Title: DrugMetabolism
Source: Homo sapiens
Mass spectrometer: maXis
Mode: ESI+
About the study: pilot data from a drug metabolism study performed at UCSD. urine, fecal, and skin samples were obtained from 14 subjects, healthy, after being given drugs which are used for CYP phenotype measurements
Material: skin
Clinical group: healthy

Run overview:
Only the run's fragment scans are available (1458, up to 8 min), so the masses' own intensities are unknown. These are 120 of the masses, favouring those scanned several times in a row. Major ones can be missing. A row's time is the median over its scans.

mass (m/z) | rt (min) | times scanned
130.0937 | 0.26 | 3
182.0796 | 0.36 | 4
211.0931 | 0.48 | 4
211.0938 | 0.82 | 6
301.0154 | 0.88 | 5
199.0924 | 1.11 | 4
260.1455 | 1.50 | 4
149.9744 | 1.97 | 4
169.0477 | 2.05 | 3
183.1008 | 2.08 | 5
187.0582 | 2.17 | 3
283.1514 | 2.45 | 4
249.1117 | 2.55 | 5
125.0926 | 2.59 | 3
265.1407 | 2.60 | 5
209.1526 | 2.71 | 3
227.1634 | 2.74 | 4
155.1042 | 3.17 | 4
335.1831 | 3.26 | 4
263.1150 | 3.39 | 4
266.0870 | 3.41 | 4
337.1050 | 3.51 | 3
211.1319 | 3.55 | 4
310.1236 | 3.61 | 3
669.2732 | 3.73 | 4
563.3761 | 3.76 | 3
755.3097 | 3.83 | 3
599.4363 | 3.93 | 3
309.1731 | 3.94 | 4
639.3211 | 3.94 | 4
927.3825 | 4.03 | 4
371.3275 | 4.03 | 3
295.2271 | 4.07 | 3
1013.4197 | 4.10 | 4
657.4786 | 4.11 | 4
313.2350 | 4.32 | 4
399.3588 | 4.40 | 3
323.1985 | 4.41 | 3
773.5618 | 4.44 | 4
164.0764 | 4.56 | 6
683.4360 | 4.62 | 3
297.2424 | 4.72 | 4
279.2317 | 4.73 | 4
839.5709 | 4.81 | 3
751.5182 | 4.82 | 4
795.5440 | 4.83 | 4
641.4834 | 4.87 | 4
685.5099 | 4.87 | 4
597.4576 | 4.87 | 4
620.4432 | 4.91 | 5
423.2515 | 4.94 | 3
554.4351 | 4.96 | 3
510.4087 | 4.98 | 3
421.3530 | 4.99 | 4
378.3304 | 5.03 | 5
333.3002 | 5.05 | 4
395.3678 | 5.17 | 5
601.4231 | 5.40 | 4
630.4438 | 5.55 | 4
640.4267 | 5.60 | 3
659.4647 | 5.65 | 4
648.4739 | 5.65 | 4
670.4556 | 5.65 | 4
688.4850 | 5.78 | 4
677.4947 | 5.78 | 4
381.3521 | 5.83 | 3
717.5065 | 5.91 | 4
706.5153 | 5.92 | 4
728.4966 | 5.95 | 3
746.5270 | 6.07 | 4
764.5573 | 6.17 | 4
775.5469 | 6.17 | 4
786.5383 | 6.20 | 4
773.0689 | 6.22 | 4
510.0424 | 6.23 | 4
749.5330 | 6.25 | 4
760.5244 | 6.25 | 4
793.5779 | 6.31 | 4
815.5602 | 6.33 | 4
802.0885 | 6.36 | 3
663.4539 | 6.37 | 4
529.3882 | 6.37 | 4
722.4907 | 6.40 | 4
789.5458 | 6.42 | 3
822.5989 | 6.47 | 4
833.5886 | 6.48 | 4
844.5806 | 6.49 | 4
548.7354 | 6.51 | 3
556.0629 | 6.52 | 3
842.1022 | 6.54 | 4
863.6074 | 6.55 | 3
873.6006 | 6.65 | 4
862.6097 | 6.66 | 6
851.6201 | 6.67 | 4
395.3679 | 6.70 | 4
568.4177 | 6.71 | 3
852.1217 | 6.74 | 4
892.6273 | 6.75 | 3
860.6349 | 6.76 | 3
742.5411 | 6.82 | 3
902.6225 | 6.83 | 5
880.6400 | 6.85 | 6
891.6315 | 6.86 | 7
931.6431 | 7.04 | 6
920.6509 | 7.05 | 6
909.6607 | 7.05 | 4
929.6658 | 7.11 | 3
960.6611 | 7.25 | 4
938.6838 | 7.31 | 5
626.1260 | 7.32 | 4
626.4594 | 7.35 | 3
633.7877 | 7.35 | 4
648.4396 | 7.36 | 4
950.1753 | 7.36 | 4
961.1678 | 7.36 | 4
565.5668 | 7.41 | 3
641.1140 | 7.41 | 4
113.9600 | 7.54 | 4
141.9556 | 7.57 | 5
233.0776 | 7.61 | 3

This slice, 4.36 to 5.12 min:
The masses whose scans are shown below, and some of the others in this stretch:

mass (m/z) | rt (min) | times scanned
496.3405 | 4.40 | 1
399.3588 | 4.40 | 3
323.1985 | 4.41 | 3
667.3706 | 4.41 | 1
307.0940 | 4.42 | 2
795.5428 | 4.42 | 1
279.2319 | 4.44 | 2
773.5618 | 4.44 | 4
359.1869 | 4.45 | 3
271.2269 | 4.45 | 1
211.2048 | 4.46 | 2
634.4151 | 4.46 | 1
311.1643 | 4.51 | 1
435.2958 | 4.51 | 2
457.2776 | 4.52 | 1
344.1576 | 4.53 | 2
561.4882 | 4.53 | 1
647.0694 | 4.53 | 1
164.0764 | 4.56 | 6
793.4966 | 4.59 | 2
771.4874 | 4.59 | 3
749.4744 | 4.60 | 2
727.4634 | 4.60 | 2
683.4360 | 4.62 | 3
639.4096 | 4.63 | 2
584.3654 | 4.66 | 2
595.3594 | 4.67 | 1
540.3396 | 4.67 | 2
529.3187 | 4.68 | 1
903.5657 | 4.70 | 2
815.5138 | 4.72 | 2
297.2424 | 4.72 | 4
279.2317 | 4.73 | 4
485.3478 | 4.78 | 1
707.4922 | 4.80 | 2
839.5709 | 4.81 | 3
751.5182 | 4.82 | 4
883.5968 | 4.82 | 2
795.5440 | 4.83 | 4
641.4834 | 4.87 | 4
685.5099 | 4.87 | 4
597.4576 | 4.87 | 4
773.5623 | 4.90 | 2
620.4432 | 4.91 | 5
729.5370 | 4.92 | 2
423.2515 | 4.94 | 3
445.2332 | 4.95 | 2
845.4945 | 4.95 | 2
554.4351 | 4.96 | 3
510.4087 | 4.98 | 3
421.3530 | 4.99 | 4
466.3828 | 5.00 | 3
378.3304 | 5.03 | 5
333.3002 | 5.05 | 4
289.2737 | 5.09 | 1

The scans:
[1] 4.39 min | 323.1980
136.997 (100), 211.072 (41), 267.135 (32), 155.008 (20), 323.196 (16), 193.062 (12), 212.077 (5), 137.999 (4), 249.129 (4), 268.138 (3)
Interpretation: Ion C15H32O5P+, likely [M+H]+ of C15H31O5P; structure open. This scan alone may not settle the call. Estimated probability 0.75.
Peak assignments:
- 323.196 C15H32O5P+ (precursor)
- 267.135 C11H24O5P+ (C4H8 lost)
- 211.072 C7H16O5P+
- 193.062 C7H14O4P+
- 155.008 C3H8O5P+

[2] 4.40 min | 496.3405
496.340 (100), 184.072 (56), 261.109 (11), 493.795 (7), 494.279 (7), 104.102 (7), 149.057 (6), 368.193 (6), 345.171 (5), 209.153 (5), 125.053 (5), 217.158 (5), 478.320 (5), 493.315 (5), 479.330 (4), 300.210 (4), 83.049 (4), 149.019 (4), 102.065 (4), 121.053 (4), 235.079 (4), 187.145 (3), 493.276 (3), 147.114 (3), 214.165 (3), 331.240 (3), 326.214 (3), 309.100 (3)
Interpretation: Ion formula probably C24H51NO7P+. Estimated probability 0.86. Class: Glycerophospholipids.
Peak assignments:
- 496.340 C24H51NO7P+ (precursor)
- 331.240 C18H36O3P+
- 217.158 C15H21O+
- 209.153 C13H21O2+
- 184.072 C5H15NO4P+
- 83.049 C5H7O+

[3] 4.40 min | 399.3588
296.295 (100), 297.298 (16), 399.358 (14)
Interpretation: Likely pendecamaine, CCCCCCCCCCCCCCCC(=O)NCCC[N+](C)(C)CC(=O)[O-] or a close isomer (C23H46N2O3, [M+H]+). Estimated probability 0.80.
Peak assignments:
- 399.358 C23H47N2O3+ (precursor)
- 296.295 C19H38NO+

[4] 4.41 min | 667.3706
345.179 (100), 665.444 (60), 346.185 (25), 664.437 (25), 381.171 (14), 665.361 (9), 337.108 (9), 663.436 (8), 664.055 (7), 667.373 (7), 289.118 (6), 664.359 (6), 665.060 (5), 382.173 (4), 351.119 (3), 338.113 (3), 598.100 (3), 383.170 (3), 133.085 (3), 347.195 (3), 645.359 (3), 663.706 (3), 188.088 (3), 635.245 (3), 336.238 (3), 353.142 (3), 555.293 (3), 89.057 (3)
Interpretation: Appears at about the same time as scan 1, and the two masses fit one molecule, C15H31O5P, as [M+H]+ there and [2M+Na]+ here. That would make the ion C30H62NaO10P2+.

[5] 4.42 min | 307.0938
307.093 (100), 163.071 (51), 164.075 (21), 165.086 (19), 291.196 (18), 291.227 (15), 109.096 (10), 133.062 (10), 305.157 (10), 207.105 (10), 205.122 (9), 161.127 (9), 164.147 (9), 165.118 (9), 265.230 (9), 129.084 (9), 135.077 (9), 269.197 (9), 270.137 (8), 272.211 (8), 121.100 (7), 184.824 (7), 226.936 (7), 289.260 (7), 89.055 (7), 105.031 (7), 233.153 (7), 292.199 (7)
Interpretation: Ion formula probably C17H16NaO4+. Much of the strong signal is not assigned to this ion.

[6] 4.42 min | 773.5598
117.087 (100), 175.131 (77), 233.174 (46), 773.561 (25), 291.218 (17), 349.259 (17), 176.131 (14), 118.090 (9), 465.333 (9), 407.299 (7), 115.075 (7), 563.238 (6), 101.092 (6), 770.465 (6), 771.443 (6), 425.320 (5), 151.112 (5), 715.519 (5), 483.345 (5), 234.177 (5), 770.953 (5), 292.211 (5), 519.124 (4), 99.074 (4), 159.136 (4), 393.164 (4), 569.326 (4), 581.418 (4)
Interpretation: Ion formula probably C39H81O14+. This scan alone may not settle the call. Estimated probability 0.80.
Peak assignments:
- 773.561 C39H81O14+ (precursor)
- 715.519 C36H75O13+ (C3H6O lost)
- 581.418 C30H61O10+
- 407.299 C21H43O7+
- 349.259 C18H37O6+
- 291.218 C15H31O5+
- 233.174 C12H25O4+
- 175.131 C9H19O3+
- 159.136 C9H19O2+
- 151.112 C10H15O+
- 115.075 C6H11O2+

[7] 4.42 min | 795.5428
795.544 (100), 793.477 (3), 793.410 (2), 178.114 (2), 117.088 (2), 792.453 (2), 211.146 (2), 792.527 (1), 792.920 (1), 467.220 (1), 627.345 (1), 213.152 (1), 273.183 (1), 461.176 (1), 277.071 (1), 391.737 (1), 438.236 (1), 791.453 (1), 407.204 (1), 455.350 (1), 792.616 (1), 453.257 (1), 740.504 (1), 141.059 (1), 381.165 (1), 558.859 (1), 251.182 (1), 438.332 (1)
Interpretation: Ion formula C39H80NaO14+; adduct and structure open. This ion alone may not settle the call.

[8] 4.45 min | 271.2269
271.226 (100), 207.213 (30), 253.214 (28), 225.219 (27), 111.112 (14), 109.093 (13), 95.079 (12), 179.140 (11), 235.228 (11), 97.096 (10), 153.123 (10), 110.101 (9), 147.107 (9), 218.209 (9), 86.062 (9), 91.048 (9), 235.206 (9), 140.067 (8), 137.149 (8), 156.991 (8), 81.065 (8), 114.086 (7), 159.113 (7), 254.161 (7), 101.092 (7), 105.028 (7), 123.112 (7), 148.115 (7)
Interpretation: Ion formula probably C16H31O3+.

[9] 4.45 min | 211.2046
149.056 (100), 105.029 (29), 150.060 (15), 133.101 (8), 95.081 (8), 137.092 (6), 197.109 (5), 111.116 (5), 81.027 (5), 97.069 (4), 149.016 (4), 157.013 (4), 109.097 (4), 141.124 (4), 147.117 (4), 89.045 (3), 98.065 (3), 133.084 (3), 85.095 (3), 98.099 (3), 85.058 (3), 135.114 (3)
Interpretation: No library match. No formula scored well. Fragments with one fitting formula: 111.116 C8H15+.

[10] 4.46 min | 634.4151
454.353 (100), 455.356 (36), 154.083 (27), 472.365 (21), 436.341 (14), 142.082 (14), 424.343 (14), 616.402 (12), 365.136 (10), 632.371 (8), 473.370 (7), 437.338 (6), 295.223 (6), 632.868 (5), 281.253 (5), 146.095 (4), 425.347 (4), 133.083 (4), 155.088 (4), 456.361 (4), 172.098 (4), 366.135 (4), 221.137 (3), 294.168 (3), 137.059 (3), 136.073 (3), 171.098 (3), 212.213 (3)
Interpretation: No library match. No formula scored well. Neutral losses: H2O to 616.402, C6H10O5 to 472.365, C6H12O6 to 454.353.

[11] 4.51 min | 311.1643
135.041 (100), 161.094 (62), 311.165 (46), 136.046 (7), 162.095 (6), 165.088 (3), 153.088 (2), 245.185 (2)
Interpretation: Ion formula probably C20H23O3+. This scan alone may not settle the call.

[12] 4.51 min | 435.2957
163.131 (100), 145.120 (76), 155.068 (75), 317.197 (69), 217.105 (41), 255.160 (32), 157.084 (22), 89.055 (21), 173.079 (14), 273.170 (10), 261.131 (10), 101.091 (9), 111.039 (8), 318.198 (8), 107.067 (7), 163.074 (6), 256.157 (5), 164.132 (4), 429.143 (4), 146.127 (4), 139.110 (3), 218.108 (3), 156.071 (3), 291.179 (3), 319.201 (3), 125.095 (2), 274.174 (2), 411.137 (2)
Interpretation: Tentatively Bis[2-(2-butoxyethoxy)ethyl] hexandioate, CCCCOCCOCCOC(=O)CCCCC(=O)OCCOCCOCCCC or a related isomer (C22H42O8, [M+H]+). This scan alone may not settle the call. Estimated probability 0.53.
Peak assignments:
- 317.197 C16H29O6+
- 273.170 C14H25O5+
- 261.131 C12H21O6+
- 217.105 C10H17O5+
- 173.079 C8H13O4+
- 163.131 C8H19O3+
- 163.074 C10H11O2+
- 157.084 C8H13O3+
Possible structures for C22H42O8 [M+H]+ (probability):
- Bis[2-(2-butoxyethoxy)ethyl] hexandioate, CCCCOCCOCCOC(=O)CCCCC(=O)OCCOCCOCCCC 16%
- CCCCCCCCCCCC(=O)OCC(O)C1OCC(OCCO)C1OCCO 4%
- not listed 80%

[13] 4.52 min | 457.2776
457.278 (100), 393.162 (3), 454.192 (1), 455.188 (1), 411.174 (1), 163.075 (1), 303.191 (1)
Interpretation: Comes out with scan 12, and the two masses fit one molecule, C22H42O8, as [M+H]+ there and [M+Na]+ here. The ion is then C22H42NaO8+.

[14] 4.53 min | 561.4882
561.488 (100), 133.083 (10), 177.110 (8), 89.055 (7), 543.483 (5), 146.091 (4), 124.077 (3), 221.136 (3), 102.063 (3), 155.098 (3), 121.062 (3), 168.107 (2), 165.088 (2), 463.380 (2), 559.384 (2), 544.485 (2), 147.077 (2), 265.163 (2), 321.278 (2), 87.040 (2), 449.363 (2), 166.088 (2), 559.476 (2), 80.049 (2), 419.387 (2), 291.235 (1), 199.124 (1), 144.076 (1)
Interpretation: Ion formula probably C36H65O4+. This scan alone may not settle the call.

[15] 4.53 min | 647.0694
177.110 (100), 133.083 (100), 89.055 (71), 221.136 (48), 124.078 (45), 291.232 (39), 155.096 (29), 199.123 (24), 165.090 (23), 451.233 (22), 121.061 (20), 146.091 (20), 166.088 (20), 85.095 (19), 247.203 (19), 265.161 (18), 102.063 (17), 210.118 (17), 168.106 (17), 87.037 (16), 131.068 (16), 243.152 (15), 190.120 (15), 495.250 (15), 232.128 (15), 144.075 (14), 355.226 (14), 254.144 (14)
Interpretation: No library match. No formula scored well. Fragments with one fitting formula: 144.075 C5H10N3O2+.

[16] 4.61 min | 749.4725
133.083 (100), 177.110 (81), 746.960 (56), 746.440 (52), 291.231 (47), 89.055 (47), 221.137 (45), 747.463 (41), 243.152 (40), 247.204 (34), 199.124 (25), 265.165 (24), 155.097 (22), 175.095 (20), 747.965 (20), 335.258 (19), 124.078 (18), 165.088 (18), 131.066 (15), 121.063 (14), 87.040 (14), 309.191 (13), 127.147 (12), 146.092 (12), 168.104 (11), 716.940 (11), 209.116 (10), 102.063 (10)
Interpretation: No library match. No formula scored well. Fragments with one fitting formula: 127.147 C9H19+.

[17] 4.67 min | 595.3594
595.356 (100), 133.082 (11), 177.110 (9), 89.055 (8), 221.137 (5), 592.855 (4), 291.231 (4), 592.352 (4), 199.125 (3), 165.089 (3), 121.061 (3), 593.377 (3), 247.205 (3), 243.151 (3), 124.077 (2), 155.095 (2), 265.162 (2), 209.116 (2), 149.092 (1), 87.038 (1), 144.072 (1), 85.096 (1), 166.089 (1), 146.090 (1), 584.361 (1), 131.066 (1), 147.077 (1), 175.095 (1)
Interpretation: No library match. No formula scored well. Fragments with one fitting formula: 146.090 C5H12N3O2+.

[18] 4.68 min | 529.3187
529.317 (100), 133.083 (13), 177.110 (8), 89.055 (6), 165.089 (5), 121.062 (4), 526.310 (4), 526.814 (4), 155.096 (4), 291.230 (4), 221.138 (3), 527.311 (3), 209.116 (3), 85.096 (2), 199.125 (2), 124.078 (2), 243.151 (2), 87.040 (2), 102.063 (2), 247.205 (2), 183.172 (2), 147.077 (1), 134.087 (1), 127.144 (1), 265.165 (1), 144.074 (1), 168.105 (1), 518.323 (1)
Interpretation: Ion formula probably C24H49O12+.

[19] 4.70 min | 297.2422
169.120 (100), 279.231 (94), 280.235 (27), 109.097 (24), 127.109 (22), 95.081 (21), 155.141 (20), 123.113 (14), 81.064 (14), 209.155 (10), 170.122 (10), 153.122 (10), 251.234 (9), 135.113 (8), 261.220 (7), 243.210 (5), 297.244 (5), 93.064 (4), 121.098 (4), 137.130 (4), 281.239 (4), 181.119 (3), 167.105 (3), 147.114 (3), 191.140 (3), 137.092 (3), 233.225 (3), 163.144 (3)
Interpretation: Ion formula C18H33O3+; adduct and structure open. This scan alone may not settle the call. Estimated probability 0.98.
Peak assignments:
- 297.244 C18H33O3+ (precursor)
- 279.231 C18H31O2+ (H2O lost)
- 261.220 C18H29O+ (2 H2O lost)
- 251.234 C17H31O+ (CH2O2 lost)
- 243.210 C18H27+ (3 H2O lost)
- 209.155 C13H21O2+ (C5H12O lost)
- 169.120 C10H17O2+
- 155.141 C10H19O+

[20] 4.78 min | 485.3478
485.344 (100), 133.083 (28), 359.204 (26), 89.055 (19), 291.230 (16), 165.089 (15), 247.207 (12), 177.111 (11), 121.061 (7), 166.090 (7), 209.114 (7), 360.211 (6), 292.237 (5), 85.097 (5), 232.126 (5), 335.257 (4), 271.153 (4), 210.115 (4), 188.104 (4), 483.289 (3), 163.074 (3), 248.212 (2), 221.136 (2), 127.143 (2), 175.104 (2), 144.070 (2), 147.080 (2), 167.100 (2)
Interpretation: Ion formula C27H49O7+; adduct and structure open. Estimated probability 0.98. Class: Benzene and substituted derivatives.
Peak assignments:
- 485.344 C27H49O7+ (precursor)
- 359.204 C18H31O7+
- 335.257 C21H35O3+
- 291.230 C19H31O2+
- 271.153 C14H23O5+
- 247.207 C17H27O+
- 209.114 C12H17O3+
- 165.089 C10H13O2+
- 163.074 C10H11O2+
- 147.080 C10H11O+

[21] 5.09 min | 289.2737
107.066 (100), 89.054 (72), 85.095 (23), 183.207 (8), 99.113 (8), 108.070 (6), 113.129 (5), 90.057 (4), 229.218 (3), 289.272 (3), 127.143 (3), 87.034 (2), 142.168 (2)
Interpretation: Ion formula C17H37O3+; adduct and structure open. This scan alone may not settle the call. Much of the strong signal is not assigned to this ion.

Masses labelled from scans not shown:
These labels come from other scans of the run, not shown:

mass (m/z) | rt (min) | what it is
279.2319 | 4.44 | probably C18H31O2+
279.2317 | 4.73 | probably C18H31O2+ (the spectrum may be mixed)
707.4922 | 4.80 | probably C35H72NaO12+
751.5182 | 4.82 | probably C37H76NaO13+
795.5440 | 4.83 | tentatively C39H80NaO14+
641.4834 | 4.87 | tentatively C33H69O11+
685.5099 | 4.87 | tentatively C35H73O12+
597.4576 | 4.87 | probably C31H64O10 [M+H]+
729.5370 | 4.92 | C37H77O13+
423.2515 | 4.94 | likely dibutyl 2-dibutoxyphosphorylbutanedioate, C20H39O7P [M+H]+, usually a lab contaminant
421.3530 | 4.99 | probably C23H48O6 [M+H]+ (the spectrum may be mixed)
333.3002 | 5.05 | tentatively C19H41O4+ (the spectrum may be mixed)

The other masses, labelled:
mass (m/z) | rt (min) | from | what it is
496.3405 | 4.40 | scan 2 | tentatively C24H51NO7P+
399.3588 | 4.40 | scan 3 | likely pendecamaine or an isomer, C23H46N2O3 [M+H]+, usually a lab contaminant
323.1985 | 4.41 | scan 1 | probably C15H31O5P [M+H]+
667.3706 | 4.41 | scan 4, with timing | probably [2M+Na]+ of the molecule that gives 323.1985 (C15H31O5P)
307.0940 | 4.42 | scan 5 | tentatively C17H16NaO4+ (the spectrum may be mixed)
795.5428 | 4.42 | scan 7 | probably C39H80NaO14+
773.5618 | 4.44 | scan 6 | tentatively C39H81O14+
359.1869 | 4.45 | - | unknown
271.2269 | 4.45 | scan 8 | tentatively C16H31O3+
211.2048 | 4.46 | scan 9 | unknown
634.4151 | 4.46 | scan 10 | unknown
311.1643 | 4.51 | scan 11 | tentatively C20H23O3+
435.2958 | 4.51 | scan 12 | tentatively Bis[2-(2-butoxyethoxy)ethyl] hexandioate or an isomer, C22H42O8 [M+H]+, usually a lab contaminant
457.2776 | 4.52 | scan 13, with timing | probably [M+Na]+ of the molecule that gives 435.2958 (tentatively Bis[2-(2-butoxyethoxy)ethyl] hexandioate or an isomer), usually a lab contaminant
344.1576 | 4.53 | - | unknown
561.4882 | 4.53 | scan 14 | tentatively C36H65O4+
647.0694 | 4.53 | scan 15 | unknown
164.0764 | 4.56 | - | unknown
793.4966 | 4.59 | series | probably an ethoxylated polymer, one of a series with steps of C2H4O
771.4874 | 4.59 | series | probably an ethoxylated polymer, one of a series with steps of C2H4O
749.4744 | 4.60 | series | probably an ethoxylated polymer, one of a series with steps of C2H4O
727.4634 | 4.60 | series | probably an ethoxylated polymer, one of a series with steps of C2H4O
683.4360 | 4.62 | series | probably an ethoxylated polymer, one of a series with steps of C2H4O
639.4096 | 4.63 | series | probably an ethoxylated polymer, one of a series with steps of C2H4O
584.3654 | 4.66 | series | probably an ethoxylated polymer, one of a series with steps of C2H4O
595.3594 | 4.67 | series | probably an ethoxylated polymer, one of a series with steps of C2H4O
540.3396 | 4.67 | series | probably an ethoxylated polymer, one of a series with steps of C2H4O
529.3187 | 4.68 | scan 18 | tentatively C24H49O12+, in a PEG-type series, so probably a contaminant
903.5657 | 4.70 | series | probably an ethoxylated polymer, one of a series with steps of C2H4O
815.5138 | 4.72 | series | probably an ethoxylated polymer, one of a series with steps of C2H4O
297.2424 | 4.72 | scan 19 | probably C18H33O3+
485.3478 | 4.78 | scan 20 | C27H49O7+
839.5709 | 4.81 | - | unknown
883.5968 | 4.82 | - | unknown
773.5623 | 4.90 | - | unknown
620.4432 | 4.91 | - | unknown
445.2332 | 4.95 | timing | probably [M+Na]+ of the molecule that gives 423.2515 (likely dibutyl 2-dibutoxyphosphorylbutanedioate), usually a lab contaminant
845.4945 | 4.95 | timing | probably [2M+H]+ of the molecule that gives 423.2515 (likely dibutyl 2-dibutoxyphosphorylbutanedioate), usually a lab contaminant
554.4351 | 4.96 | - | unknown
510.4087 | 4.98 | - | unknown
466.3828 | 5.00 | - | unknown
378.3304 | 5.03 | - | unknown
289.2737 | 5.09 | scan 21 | probably C17H37O3+ (the spectrum may be mixed)

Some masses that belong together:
- At 4.41 min, 2 masses probably come from one molecule, C15H31O5P: 323.1985 [M+H]+ and 667.3706 [2M+Na]+.
- At 4.51 min, 2 masses probably come from one molecule, tentatively Bis[2-(2-butoxyethoxy)ethyl] hexandioate or an isomer (C22H42O8), usually a lab contaminant: 435.2958 [M+H]+ and 457.2776 [M+Na]+.
- At 4.94 min, 3 masses probably come from one molecule, likely dibutyl 2-dibutoxyphosphorylbutanedioate (C20H39O7P), usually a lab contaminant: 423.2515 [M+H]+, 445.2332 [M+Na]+ and 845.4945 [2M+H]+.